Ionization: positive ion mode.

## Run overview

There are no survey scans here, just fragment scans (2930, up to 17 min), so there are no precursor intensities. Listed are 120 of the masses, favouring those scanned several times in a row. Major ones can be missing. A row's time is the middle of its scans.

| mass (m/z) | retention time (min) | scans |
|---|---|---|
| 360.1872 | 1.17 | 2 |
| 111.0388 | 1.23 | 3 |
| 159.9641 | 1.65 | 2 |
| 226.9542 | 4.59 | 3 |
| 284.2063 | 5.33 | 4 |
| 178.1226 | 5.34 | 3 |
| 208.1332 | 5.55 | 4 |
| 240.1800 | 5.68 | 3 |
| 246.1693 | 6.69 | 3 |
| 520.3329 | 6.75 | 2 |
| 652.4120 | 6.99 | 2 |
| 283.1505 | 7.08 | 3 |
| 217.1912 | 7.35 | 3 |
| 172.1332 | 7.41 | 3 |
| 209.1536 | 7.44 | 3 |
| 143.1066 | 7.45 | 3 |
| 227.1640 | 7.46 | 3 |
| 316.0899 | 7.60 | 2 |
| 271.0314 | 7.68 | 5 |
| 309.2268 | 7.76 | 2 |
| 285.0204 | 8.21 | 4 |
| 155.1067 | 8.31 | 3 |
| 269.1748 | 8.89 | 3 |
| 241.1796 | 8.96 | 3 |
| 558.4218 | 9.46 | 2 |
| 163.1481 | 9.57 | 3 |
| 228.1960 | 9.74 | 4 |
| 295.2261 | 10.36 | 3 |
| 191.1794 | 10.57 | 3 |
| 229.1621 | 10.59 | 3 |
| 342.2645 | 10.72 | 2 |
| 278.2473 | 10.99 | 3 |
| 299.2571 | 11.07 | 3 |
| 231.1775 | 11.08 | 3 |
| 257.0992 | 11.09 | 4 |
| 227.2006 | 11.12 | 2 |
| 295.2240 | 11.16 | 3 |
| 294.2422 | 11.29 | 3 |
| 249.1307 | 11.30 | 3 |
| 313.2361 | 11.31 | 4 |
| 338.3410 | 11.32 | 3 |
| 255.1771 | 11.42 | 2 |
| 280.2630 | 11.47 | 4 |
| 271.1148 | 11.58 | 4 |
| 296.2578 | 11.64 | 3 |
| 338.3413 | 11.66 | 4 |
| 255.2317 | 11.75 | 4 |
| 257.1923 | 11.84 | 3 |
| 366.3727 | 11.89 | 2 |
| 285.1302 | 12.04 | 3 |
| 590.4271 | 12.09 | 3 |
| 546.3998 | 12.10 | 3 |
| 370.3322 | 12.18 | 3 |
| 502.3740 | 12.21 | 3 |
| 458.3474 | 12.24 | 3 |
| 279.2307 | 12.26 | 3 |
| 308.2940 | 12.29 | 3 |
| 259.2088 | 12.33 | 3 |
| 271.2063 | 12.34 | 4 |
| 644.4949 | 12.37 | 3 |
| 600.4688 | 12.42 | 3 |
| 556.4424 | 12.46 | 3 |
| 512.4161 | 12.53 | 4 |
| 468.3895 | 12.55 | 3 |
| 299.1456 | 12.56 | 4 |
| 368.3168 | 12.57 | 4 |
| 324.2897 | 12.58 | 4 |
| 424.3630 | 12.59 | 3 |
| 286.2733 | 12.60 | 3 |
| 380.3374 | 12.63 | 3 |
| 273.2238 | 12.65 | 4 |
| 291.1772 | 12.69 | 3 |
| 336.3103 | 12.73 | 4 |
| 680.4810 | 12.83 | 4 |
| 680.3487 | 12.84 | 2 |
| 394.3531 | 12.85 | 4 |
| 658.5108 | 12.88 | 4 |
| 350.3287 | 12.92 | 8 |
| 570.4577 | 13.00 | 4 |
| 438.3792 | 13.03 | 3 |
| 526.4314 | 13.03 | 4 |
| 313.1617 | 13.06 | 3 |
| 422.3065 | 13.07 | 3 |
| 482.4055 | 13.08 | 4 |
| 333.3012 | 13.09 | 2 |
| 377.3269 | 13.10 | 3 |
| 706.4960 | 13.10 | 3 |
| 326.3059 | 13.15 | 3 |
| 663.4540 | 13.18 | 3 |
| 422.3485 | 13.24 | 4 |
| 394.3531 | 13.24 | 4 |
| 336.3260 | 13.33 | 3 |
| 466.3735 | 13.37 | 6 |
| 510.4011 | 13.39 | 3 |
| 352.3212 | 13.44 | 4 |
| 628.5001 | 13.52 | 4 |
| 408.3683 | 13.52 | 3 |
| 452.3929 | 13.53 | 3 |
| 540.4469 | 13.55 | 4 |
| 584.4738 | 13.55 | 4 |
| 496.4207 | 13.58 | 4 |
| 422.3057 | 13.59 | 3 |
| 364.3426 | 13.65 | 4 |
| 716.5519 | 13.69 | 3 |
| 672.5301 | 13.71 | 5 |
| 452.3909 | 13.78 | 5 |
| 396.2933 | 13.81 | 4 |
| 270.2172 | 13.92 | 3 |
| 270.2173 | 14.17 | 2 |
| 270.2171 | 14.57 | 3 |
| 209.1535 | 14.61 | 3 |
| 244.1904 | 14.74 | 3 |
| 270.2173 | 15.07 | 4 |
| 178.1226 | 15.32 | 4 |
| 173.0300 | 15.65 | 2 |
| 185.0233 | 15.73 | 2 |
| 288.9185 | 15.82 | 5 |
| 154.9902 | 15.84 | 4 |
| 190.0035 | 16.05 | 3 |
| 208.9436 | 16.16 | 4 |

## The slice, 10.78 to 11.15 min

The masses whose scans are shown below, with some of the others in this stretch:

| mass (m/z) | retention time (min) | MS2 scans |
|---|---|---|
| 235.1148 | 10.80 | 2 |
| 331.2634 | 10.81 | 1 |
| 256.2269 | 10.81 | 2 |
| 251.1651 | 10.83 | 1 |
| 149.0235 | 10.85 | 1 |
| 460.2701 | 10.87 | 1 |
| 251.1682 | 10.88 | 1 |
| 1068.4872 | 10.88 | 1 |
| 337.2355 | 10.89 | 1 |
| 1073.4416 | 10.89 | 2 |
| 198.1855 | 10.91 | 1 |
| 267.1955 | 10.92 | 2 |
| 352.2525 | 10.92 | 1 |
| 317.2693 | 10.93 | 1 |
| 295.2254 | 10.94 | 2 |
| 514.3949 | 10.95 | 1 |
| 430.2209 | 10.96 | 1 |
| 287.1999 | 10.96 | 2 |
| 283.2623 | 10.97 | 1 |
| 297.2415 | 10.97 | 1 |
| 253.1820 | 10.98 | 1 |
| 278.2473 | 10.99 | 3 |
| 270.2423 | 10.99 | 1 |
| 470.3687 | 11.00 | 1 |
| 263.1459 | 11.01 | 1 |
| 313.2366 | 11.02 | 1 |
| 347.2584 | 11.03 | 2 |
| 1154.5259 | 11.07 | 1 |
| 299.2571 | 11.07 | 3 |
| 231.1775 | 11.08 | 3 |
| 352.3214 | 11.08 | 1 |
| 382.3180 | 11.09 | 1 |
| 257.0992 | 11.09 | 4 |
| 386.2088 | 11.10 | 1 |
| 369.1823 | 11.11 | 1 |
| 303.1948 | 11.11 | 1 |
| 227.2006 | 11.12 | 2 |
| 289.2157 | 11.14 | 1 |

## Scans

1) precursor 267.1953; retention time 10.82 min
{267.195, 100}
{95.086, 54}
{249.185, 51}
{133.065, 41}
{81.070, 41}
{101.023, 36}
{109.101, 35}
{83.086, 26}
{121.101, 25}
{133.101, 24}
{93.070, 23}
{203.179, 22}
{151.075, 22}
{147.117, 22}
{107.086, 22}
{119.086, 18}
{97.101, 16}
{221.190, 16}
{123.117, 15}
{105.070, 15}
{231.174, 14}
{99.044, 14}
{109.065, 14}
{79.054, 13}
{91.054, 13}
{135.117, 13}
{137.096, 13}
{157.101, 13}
Ion formula C16H27O3+; adduct and structure open. Estimated probability 1.00.
Annotated peaks: 267.195 C16H27O3+ precursor; 249.185 C16H25O2+ (H2O lost); 231.174 C16H23O+ (2 H2O lost); 221.190 C15H25O+ (CH2O2 lost); 203.179 C15H23+ (CH2O2 + H2O lost); 151.075 C9H11O2+; 147.117 C11H15+; 137.096 C9H13O+; 135.117 C10H15+; 133.101 C10H13+; 133.065 C9H9O+; 123.117 C9H15+; 121.101 C9H13+; 119.086 C9H11+; 109.101 C8H13+; 109.065 C7H9O+; 107.086 C8H11+; 105.070 C8H9+; 101.023 C4H5O3+; 99.044 C5H7O2+; 97.101 C7H13+; 95.086 C7H11+; 93.070 C7H9+; 91.054 C7H7+; 83.086 C6H11+; 81.070 C6H9+; 79.054 C6H7+

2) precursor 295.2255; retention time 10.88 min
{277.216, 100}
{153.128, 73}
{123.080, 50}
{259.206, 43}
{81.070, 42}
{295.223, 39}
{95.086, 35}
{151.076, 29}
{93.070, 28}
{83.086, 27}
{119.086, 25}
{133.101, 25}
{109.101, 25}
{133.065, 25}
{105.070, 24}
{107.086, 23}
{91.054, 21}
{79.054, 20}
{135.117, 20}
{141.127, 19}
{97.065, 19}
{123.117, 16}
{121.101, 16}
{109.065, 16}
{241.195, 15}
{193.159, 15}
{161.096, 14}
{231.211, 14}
Ion formula C18H31O3+; adduct and structure open. Estimated probability 1.00.
Annotated peaks: 277.216 C18H29O2+ (H2O lost); 259.206 C18H27O+ (2 H2O lost); 241.195 C18H25+ (3 H2O lost); 231.211 C17H27+ (CH2O2 + H2O lost); 193.159 C13H21O+; 161.096 C11H13O+; 153.128 C10H17O+; 151.076 C9H11O2+; 141.127 C9H17O+; 135.117 C10H15+; 133.101 C10H13+; 133.065 C9H9O+; 123.117 C9H15+; 123.080 C8H11O+; 121.101 C9H13+; 119.086 C9H11+; 109.101 C8H13+; 109.065 C7H9O+; 107.086 C8H11+; 105.070 C8H9+; 97.065 C6H9O+; 95.086 C7H11+; 93.070 C7H9+; 91.054 C7H7+; 83.086 C6H11+; 81.070 C6H9+; 79.054 C6H7+

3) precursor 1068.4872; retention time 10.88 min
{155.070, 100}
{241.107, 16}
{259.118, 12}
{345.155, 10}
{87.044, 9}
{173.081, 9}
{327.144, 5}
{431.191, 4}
C48H78NO25+; most likely C48H74O25 as [M+NH4]+. No structure assigned. Estimated probability 0.90. Class: Carboxylic acids and derivatives.
Ranked candidates for C48H74O25 [M+NH4]+: CC(O)CC(=O)OC(C)CC(=O)OC(C)CC(=O)OC(C)CC(=O)OC(C)CC(=O)OC(C)CC(=O)OC(C)CC(=O)OC(C)CC(=O)OC(C)CC(=O)OC(C)CC(=O)OC(C)CC(=O)OC(C)CC(=O)O (in silico), p=0.21; other, p=0.79
Annotated peaks: 345.155 C16H25O8+; 327.144 C16H23O7+; 259.118 C12H19O6+; 241.107 C12H17O5+; 173.081 C8H13O4+; 155.070 C8H11O3+; 87.044 C4H7O2+

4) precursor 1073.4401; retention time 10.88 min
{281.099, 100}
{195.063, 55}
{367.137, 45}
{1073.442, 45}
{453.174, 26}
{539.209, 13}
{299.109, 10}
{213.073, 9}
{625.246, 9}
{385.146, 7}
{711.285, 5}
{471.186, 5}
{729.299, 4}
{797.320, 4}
Elutes with scan 3, and together they fit one molecule, C48H74O25, as [M+NH4]+ there and [M+Na]+ here. That would make the ion C48H74NaO25+.
Ranked candidates for C48H74O25 [M+Na]+: CC(O)CC(=O)OC(C)CC(=O)OC(C)CC(=O)OC(C)CC(=O)OC(C)CC(=O)OC(C)CC(=O)OC(C)CC(=O)OC(C)CC(=O)OC(C)CC(=O)OC(C)CC(=O)OC(C)CC(=O)OC(C)CC(=O)O (in silico), p=0.22; other, p=0.78
Annotated peaks: 1073.442 C48H74NaO25+ precursor; 471.186 C22H31O11+; 385.146 C16H26NaO9+; 367.137 C16H24NaO8+; 299.109 C12H20NaO7+; 281.099 C12H18NaO6+; 213.073 C8H14NaO5+; 195.063 C8H12NaO4+

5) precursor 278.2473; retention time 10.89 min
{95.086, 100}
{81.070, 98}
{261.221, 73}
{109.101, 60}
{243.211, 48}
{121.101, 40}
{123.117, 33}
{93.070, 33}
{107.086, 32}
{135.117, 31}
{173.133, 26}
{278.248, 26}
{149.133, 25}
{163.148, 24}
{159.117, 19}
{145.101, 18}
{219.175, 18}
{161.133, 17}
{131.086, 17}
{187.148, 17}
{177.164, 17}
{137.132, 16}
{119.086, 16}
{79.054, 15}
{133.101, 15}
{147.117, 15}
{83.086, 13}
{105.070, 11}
Ion formula C18H32NO+; adduct and structure open. Estimated probability 0.96.
Annotated peaks: 278.248 C18H32NO+ precursor; 261.221 C18H29O+ (NH3 lost); 243.211 C18H27+ (H2O + NH3 lost); 219.175 C15H23O+ (C3H9N lost); 177.164 C13H21+; 163.148 C12H19+; 161.133 C12H17+; 149.133 C11H17+; 147.117 C11H15+; 145.101 C11H13+; 137.132 C10H17+; 135.117 C10H15+; 133.101 C10H13+; 131.086 C10H11+; 123.117 C9H15+; 121.101 C9H13+; 119.086 C9H11+; 109.101 C8H13+; 107.086 C8H11+; 105.070 C8H9+; 95.086 C7H11+; 93.070 C7H9+; 83.086 C6H11+; 81.070 C6H9+; 79.054 C6H7+

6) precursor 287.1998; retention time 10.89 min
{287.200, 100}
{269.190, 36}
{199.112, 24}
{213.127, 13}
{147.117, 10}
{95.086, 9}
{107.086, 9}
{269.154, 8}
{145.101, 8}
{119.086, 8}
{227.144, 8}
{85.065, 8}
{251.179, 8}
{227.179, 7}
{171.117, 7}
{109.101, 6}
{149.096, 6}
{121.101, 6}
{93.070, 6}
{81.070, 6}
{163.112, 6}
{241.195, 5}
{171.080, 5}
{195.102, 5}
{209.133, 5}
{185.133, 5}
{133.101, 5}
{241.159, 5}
Ion formula C19H27O2+; adduct and structure open. Estimated probability 1.00.
Annotated peaks: 287.200 C19H27O2+ precursor; 269.190 C19H25O+ (H2O lost); 251.179 C19H23+ (2 H2O lost); 241.195 C18H25+ (CH2O2 lost); 241.159 C17H21O+ (C2H6O lost); 227.179 C17H23+ (C2H4O2 lost); 227.144 C16H19O+ (C3H8O lost); 213.127 C15H17O+ (C4H10O lost); 209.133 C16H17+; 199.112 C14H15O+ (C5H12O lost); 185.133 C14H17+; 171.117 C13H15+; 171.080 C12H11O+; 163.112 C11H15O+; 149.096 C10H13O+; 147.117 C11H15+; 145.101 C11H13+; 133.101 C10H13+; 121.101 C9H13+; 119.086 C9H11+; 109.101 C8H13+; 107.086 C8H11+; 95.086 C7H11+; 93.070 C7H9+; 85.065 C5H9O+; 81.070 C6H9+

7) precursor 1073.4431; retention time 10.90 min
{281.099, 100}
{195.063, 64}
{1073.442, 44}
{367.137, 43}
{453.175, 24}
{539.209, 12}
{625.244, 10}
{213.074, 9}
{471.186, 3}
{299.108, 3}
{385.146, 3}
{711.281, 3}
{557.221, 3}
Elutes with scan 3, and together they fit one molecule, C48H74O25, as [M+NH4]+ there and [M+Na]+ here. That would make the ion C48H74NaO25+.
Ranked candidates for C48H74O25 [M+Na]+: CC(O)CC(=O)OC(C)CC(=O)OC(C)CC(=O)OC(C)CC(=O)OC(C)CC(=O)OC(C)CC(=O)OC(C)CC(=O)OC(C)CC(=O)OC(C)CC(=O)OC(C)CC(=O)OC(C)CC(=O)OC(C)CC(=O)O (in silico), p=0.22; other, p=0.78
Annotated peaks: 1073.442 C48H74NaO25+ precursor; 625.244 C28H42NaO14+; 281.099 C12H18NaO6+; 213.074 C8H14NaO5+; 195.063 C8H12NaO4+

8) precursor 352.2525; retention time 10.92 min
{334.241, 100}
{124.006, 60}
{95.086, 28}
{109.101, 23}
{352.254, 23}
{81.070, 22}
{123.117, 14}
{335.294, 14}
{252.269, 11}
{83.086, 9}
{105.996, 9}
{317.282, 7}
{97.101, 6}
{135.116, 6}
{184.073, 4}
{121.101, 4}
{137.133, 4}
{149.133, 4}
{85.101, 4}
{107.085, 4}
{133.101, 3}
C17H38NO4S+; most likely C17H37NO4S as [M+H]+. No structure assigned. Estimated probability 0.96. Class: Organic sulfonic acids and derivatives.
Annotated peaks: 352.254 C17H38NO4S+ precursor; 334.241 C17H36NO3S+ (H2O lost); 252.269 C17H34N+; 135.116 C10H15+; 124.006 C2H6NO3S+; 123.117 C9H15+; 121.101 C9H13+; 109.101 C8H13+; 105.996 C2H4NO2S+; 97.101 C7H13+; 95.086 C7H11+; 83.086 C6H11+; 81.070 C6H9+

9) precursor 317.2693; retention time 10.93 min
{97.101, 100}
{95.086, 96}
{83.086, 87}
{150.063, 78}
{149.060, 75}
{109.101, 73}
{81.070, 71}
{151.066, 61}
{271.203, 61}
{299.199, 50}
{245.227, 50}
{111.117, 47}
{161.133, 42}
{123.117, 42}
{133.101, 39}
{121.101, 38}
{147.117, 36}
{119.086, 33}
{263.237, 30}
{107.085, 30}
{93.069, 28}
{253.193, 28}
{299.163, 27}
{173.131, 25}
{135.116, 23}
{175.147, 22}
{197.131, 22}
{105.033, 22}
C18H37O4+; most likely C18H36O4 as [M+H]+. No structure assigned. Estimated probability 0.93. Class: Fatty Acyls.
Annotated peaks: 263.237 C18H31O+ (3 H2O lost); 245.227 C18H29+; 161.133 C12H17+; 147.117 C11H15+; 135.116 C10H15+; 133.101 C10H13+; 123.117 C9H15+; 121.101 C9H13+; 119.086 C9H11+; 111.117 C8H15+; 109.101 C8H13+; 107.085 C8H11+; 97.101 C7H13+; 95.086 C7H11+; 93.069 C7H9+; 83.086 C6H11+; 81.070 C6H9+

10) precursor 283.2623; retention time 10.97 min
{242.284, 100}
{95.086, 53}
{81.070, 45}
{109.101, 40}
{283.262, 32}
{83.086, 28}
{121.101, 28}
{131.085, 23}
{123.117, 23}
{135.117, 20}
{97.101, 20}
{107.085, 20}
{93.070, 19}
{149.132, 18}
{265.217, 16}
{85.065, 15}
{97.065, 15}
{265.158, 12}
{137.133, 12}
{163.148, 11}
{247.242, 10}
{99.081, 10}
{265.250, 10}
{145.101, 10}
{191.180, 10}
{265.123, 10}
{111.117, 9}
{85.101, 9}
Ion formula C18H35O2+; adduct and structure open. Estimated probability 1.00.
Annotated peaks: 283.262 C18H35O2+ precursor; 247.242 C18H31+ (2 H2O lost); 149.132 C11H17+; 137.133 C10H17+; 135.117 C10H15+; 123.117 C9H15+; 121.101 C9H13+; 111.117 C8H15+; 109.101 C8H13+; 107.085 C8H11+; 99.081 C6H11O+; 97.101 C7H13+; 97.065 C6H9O+; 95.086 C7H11+; 93.070 C7H9+; 85.101 C6H13+; 85.065 C5H9O+; 83.086 C6H11+; 81.070 C6H9+

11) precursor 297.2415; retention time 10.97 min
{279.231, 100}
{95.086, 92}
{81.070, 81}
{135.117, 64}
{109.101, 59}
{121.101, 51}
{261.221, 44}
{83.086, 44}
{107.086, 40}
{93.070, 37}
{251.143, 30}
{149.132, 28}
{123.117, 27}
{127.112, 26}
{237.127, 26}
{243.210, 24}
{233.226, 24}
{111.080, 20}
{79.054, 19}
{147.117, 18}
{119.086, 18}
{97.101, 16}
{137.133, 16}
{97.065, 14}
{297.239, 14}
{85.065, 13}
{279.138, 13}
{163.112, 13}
Ion formula C18H33O3+; adduct and structure open. Estimated probability 1.00.
Annotated peaks: 297.239 C18H33O3+ precursor; 279.231 C18H31O2+ (H2O lost); 261.221 C18H29O+ (2 H2O lost); 243.210 C18H27+ (3 H2O lost); 233.226 C17H29+ (CH2O2 + H2O lost); 163.112 C11H15O+; 149.132 C11H17+; 147.117 C11H15+; 137.133 C10H17+; 135.117 C10H15+; 127.112 C8H15O+; 123.117 C9H15+; 121.101 C9H13+; 119.086 C9H11+; 111.080 C7H11O+; 109.101 C8H13+; 107.086 C8H11+; 97.101 C7H13+; 97.065 C6H9O+; 95.086 C7H11+; 93.070 C7H9+; 85.065 C5H9O+; 83.086 C6H11+; 81.070 C6H9+; 79.054 C6H7+

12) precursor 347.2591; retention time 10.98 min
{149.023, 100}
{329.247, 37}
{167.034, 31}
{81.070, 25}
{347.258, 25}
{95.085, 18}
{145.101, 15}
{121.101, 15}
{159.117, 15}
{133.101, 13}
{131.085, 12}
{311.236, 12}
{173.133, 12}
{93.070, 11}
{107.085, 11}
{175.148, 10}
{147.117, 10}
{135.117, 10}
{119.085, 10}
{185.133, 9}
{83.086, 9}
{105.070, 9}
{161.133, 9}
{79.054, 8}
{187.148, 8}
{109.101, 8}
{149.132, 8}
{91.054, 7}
Ion formula C22H35O3+; adduct and structure open. Estimated probability 0.99.
Annotated peaks: 347.258 C22H35O3+ precursor; 329.247 C22H33O2+ (H2O lost); 311.236 C22H31O+ (2 H2O lost); 187.148 C14H19+; 185.133 C14H17+; 175.148 C13H19+; 173.133 C13H17+; 161.133 C12H17+; 159.117 C12H15+; 149.132 C11H17+; 149.023 C8H5O3+; 147.117 C11H15+; 145.101 C11H13+; 135.117 C10H15+; 133.101 C10H13+; 131.085 C10H11+; 121.101 C9H13+; 119.085 C9H11+; 109.101 C8H13+; 107.085 C8H11+; 105.070 C8H9+; 95.085 C7H11+; 93.070 C7H9+; 91.054 C7H7+; 83.086 C6H11+; 81.070 C6H9+; 79.054 C6H7+

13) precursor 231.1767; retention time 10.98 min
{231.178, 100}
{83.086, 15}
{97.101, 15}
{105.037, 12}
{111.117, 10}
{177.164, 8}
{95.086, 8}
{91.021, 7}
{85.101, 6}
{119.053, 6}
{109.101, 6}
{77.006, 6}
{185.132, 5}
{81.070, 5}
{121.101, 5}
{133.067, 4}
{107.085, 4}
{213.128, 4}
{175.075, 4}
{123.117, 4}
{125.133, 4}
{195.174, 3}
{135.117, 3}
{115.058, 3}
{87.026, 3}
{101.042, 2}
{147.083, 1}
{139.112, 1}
C13H27OS+; most likely C13H26OS as [M+H]+. No structure assigned. Estimated probability 0.91.
Annotated peaks: 231.178 C13H27OS+ precursor; 195.174 C13H23O+; 177.164 C13H21+; 147.083 C7H15OS+ (C6H12 lost); 139.112 C9H15O+; 135.117 C10H15+; 133.067 C6H13OS+ (C7H14 lost); 125.133 C9H17+; 123.117 C9H15+; 121.101 C9H13+; 119.053 C5H11OS+; 115.058 C6H11S+; 111.117 C8H15+; 109.101 C8H13+; 107.085 C8H11+; 105.037 C4H9OS+; 101.042 C5H9S+; 97.101 C7H13+; 95.086 C7H11+; 91.021 C3H7OS+; 87.026 C4H7S+; 85.101 C6H13+; 83.086 C6H11+; 81.070 C6H9+; 77.006 C2H5OS+

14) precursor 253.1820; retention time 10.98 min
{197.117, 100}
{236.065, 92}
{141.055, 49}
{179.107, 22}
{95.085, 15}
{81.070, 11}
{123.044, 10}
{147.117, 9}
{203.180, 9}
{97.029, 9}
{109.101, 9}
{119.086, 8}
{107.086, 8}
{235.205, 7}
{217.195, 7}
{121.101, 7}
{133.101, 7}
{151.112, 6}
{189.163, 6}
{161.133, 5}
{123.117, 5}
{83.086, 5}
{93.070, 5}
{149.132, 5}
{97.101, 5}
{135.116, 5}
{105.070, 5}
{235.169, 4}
No confident match or formula.

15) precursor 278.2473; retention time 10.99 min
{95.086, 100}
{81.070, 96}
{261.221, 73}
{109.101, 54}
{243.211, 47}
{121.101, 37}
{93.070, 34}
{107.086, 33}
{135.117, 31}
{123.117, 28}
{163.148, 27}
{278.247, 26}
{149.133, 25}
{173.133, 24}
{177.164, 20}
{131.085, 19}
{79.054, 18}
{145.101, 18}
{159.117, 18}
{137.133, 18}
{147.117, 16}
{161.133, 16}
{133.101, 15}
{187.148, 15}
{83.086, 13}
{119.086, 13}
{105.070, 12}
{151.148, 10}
Ion formula C18H32NO+; adduct and structure open. Estimated probability 0.96.
Annotated peaks: 278.247 C18H32NO+ precursor; 261.221 C18H29O+ (NH3 lost); 243.211 C18H27+ (H2O + NH3 lost); 177.164 C13H21+; 163.148 C12H19+; 161.133 C12H17+; 151.148 C11H19+; 149.133 C11H17+; 147.117 C11H15+; 145.101 C11H13+; 137.133 C10H17+; 135.117 C10H15+; 133.101 C10H13+; 131.085 C10H11+; 123.117 C9H15+; 121.101 C9H13+; 119.086 C9H11+; 109.101 C8H13+; 107.086 C8H11+; 105.070 C8H9+; 95.086 C7H11+; 93.070 C7H9+; 83.086 C6H11+; 81.070 C6H9+; 79.054 C6H7+

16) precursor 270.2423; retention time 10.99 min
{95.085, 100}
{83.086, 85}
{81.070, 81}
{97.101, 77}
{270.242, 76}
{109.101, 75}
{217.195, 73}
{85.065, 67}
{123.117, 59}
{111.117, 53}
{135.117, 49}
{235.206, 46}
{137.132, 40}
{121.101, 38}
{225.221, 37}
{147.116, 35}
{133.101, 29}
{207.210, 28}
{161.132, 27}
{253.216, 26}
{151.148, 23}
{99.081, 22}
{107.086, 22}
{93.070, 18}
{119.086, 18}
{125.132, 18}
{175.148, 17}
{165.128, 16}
Ion formula C16H32NO2+; adduct and structure open. Estimated probability 0.99.
Annotated peaks: 270.242 C16H32NO2+ precursor; 253.216 C16H29O2+ (NH3 lost); 235.206 C16H27O+ (H2O + NH3 lost); 225.221 C15H29O+ (CH3NO lost); 217.195 C16H25+ (2 H2O + NH3 lost); 207.210 C15H27+ (CH5NO2 lost); 175.148 C13H19+; 151.148 C11H19+; 147.116 C11H15+; 137.132 C10H17+; 135.117 C10H15+; 133.101 C10H13+; 125.132 C9H17+; 123.117 C9H15+; 121.101 C9H13+; 119.086 C9H11+; 111.117 C8H15+; 109.101 C8H13+; 107.086 C8H11+; 99.081 C6H11O+; 97.101 C7H13+; 95.085 C7H11+; 93.070 C7H9+; 85.065 C5H9O+; 83.086 C6H11+; 81.070 C6H9+

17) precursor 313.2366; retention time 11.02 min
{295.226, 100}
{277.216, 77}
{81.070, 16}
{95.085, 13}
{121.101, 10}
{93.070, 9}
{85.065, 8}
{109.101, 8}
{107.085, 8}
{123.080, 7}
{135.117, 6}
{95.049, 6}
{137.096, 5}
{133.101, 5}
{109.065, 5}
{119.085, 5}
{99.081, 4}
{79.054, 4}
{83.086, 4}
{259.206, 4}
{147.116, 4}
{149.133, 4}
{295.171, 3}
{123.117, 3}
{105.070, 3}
C18H33O4+; most likely C18H32O4 as [M+H]+. No structure assigned. Estimated probability 0.78.
Annotated peaks: 295.226 C18H31O3+ (H2O lost); 277.216 C18H29O2+ (2 H2O lost); 259.206 C18H27O+ (3 H2O lost); 137.096 C9H13O+; 135.117 C10H15+; 133.101 C10H13+; 123.080 C8H11O+; 121.101 C9H13+; 119.085 C9H11+; 109.101 C8H13+; 109.065 C7H9O+; 107.085 C8H11+; 99.081 C6H11O+; 95.085 C7H11+; 95.049 C6H7O+; 93.070 C7H9+; 85.065 C5H9O+; 83.086 C6H11+; 81.070 C6H9+; 79.054 C6H7+

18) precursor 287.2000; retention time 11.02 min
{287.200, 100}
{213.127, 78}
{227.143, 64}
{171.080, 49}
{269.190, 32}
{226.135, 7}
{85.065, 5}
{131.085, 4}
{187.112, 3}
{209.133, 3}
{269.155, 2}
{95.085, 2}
Ion formula C19H27O2+; adduct and structure open. Estimated probability 1.00. Class: Prenol lipids.
Annotated peaks: 287.200 C19H27O2+ precursor; 269.190 C19H25O+ (H2O lost); 227.143 C16H19O+ (C3H8O lost); 213.127 C15H17O+ (C4H10O lost); 209.133 C16H17+; 187.112 C13H15O+; 171.080 C12H11O+; 131.085 C10H11+; 85.065 C5H9O+

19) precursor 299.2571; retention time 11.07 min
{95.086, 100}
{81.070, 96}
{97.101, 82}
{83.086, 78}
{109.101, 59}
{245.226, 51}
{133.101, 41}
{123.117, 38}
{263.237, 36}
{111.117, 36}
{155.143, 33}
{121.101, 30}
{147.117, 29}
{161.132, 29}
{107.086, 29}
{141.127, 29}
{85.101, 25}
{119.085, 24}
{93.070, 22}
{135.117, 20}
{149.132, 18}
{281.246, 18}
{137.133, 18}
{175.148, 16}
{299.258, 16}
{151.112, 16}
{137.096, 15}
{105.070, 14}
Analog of FA 18:2; mass difference +18.0106, +H2O. 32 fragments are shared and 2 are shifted. Ion formula C18H35O3+. Most simply water added: a hydrated form, or a less dehydrated ion of the same compound, position undetermined. The scaffold is a hypothesis.
Annotated peaks: 299.258 C18H35O3+ precursor; 281.246 C18H33O2+ (H2O lost); 263.237 C18H31O+ (2 H2O lost); 245.226 C18H29+ (3 H2O lost); 161.132 C12H17+; 155.143 C10H19O+; 151.112 C10H15O+; 149.132 C11H17+; 147.117 C11H15+; 141.127 C9H17O+; 137.133 C10H17+; 137.096 C9H13O+; 135.117 C10H15+; 133.101 C10H13+; 123.117 C9H15+; 121.101 C9H13+; 119.085 C9H11+; 111.117 C8H15+; 109.101 C8H13+; 107.086 C8H11+; 105.070 C8H9+; 97.101 C7H13+; 95.086 C7H11+; 93.070 C7H9+; 85.101 C6H13+; 83.086 C6H11+; 81.070 C6H9+

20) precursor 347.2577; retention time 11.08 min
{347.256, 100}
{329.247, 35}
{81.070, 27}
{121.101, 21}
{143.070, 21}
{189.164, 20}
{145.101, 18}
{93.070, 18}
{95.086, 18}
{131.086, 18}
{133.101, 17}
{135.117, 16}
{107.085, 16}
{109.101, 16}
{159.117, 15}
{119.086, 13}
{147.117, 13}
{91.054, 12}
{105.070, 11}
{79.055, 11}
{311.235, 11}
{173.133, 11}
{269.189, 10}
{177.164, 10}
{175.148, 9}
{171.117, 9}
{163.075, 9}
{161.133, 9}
Ion formula C22H35O3+; adduct and structure open. Estimated probability 1.00.
Annotated peaks: 347.256 C22H35O3+ precursor; 329.247 C22H33O2+ (H2O lost); 269.189 C19H25O+; 189.164 C14H21+; 177.164 C13H21+; 175.148 C13H19+; 173.133 C13H17+; 171.117 C13H15+; 163.075 C10H11O2+; 161.133 C12H17+; 159.117 C12H15+; 147.117 C11H15+; 145.101 C11H13+; 143.070 C7H11O3+; 135.117 C10H15+; 133.101 C10H13+; 131.086 C10H11+; 121.101 C9H13+; 119.086 C9H11+; 109.101 C8H13+; 107.085 C8H11+; 105.070 C8H9+; 95.086 C7H11+; 93.070 C7H9+; 91.054 C7H7+; 81.070 C6H9+; 79.055 C6H7+

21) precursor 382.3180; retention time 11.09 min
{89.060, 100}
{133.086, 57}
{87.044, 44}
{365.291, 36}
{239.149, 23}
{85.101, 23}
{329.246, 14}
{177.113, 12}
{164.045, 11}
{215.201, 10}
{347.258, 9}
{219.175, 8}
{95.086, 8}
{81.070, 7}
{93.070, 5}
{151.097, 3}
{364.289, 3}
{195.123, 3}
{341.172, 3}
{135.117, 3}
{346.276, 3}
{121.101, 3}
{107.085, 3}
C19H44NO6+; most likely C19H40O6 as [M+NH4]+. No structure assigned. Estimated probability 0.95. Class: Organooxygen compounds.
Annotated peaks: 365.291 C19H41O6+ (NH3 lost); 239.149 C10H23O6+; 177.113 C8H17O4+; 133.086 C6H13O3+; 95.086 C7H11+; 93.070 C7H9+; 89.060 C4H9O2+; 87.044 C4H7O2+; 85.101 C6H13+; 81.070 C6H9+

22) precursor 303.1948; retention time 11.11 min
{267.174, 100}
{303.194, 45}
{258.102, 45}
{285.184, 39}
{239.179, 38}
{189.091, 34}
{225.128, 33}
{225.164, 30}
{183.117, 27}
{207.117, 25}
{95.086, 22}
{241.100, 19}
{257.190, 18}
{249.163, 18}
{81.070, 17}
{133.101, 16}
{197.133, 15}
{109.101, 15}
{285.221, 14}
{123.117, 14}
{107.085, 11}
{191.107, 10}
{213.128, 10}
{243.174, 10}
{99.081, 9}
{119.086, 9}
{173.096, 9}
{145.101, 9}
Ion formula C19H27O3+; adduct and structure open. Estimated probability 1.00.
Annotated peaks: 303.194 C19H27O3+ precursor; 285.184 C19H25O2+ (H2O lost); 267.174 C19H23O+ (2 H2O lost); 257.190 C18H25O+ (CH2O2 lost); 249.163 C19H21+ (3 H2O lost); 243.174 C17H23O+ (C2H4O2 lost); 239.179 C18H23+ (CH2O2 + H2O lost); 225.164 C17H21+ (C2H6O3 lost); 225.128 C16H17O+; 213.128 C15H17O+ (C4H10O2 lost); 207.117 C16H15+; 197.133 C15H17+; 191.107 C12H15O2+; 189.091 C12H13O2+; 183.117 C14H15+; 173.096 C12H13O+; 145.101 C11H13+; 133.101 C10H13+; 123.117 C9H15+; 119.086 C9H11+; 109.101 C8H13+; 107.085 C8H11+; 99.081 C6H11O+; 95.086 C7H11+; 81.070 C6H9+

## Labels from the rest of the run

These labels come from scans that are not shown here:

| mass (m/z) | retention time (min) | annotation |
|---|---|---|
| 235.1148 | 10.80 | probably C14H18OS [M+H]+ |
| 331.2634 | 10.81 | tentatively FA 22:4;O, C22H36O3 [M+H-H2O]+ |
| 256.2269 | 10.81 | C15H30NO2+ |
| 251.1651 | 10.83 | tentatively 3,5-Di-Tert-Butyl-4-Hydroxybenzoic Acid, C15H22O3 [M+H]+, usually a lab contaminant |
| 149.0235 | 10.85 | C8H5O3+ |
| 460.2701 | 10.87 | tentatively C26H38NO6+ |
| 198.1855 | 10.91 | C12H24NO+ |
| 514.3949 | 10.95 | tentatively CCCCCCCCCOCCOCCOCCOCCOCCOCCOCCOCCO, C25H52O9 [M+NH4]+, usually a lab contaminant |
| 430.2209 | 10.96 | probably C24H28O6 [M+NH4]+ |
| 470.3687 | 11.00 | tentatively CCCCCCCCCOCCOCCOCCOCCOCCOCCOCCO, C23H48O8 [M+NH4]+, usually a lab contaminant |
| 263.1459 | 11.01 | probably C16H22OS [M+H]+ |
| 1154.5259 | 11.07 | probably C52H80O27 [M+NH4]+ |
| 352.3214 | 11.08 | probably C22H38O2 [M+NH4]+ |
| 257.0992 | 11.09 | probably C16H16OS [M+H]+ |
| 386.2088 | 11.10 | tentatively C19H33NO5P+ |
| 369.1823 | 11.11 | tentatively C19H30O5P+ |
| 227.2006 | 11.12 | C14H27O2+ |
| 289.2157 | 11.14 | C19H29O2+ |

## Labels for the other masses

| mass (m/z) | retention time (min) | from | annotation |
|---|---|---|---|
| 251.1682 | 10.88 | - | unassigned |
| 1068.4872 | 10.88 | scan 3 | probably C48H74O25 [M+NH4]+ |
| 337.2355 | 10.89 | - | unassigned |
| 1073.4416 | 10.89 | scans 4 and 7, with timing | probably [M+Na]+ of the molecule that gives 1068.4872 (C48H74O25) |
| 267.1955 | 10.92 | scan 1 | C16H27O3+ |
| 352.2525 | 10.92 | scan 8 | probably C17H37NO4S [M+H]+ |
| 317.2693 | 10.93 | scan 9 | probably C18H36O4 [M+H]+ |
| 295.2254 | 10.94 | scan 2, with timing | probably [M+H-H2O]+ of the molecule that gives 313.2366 (C18H32O4) |
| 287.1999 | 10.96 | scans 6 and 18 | C19H27O2+ |
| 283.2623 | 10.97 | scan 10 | C18H35O2+ |
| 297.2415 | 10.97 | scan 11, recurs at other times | C18H33O3+ (perhaps background, or a peak's tail) |
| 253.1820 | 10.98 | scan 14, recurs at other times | unassigned (perhaps background, or a peak's tail) |
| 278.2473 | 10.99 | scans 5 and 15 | C18H32NO+ |
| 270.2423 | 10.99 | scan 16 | C16H32NO2+ |
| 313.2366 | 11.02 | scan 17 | probably C18H32O4 [M+H]+ |
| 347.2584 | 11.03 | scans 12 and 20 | C22H35O3+ |
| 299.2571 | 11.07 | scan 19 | C18H35O3+ |
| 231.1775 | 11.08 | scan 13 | probably C13H26OS [M+H]+ |
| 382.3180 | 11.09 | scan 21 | probably C19H40O6 [M+NH4]+ |
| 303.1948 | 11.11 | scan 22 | C19H27O3+ |

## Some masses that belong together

- At 10.88 min, 2 masses probably come from one molecule, C48H74O25: 1068.4872 [M+NH4]+ and 1073.4416 [M+Na]+.
- At 11.02 min, 2 masses probably come from one molecule, C18H32O4: 313.2366 [M+H]+ and 295.2254 [M+H-H2O]+.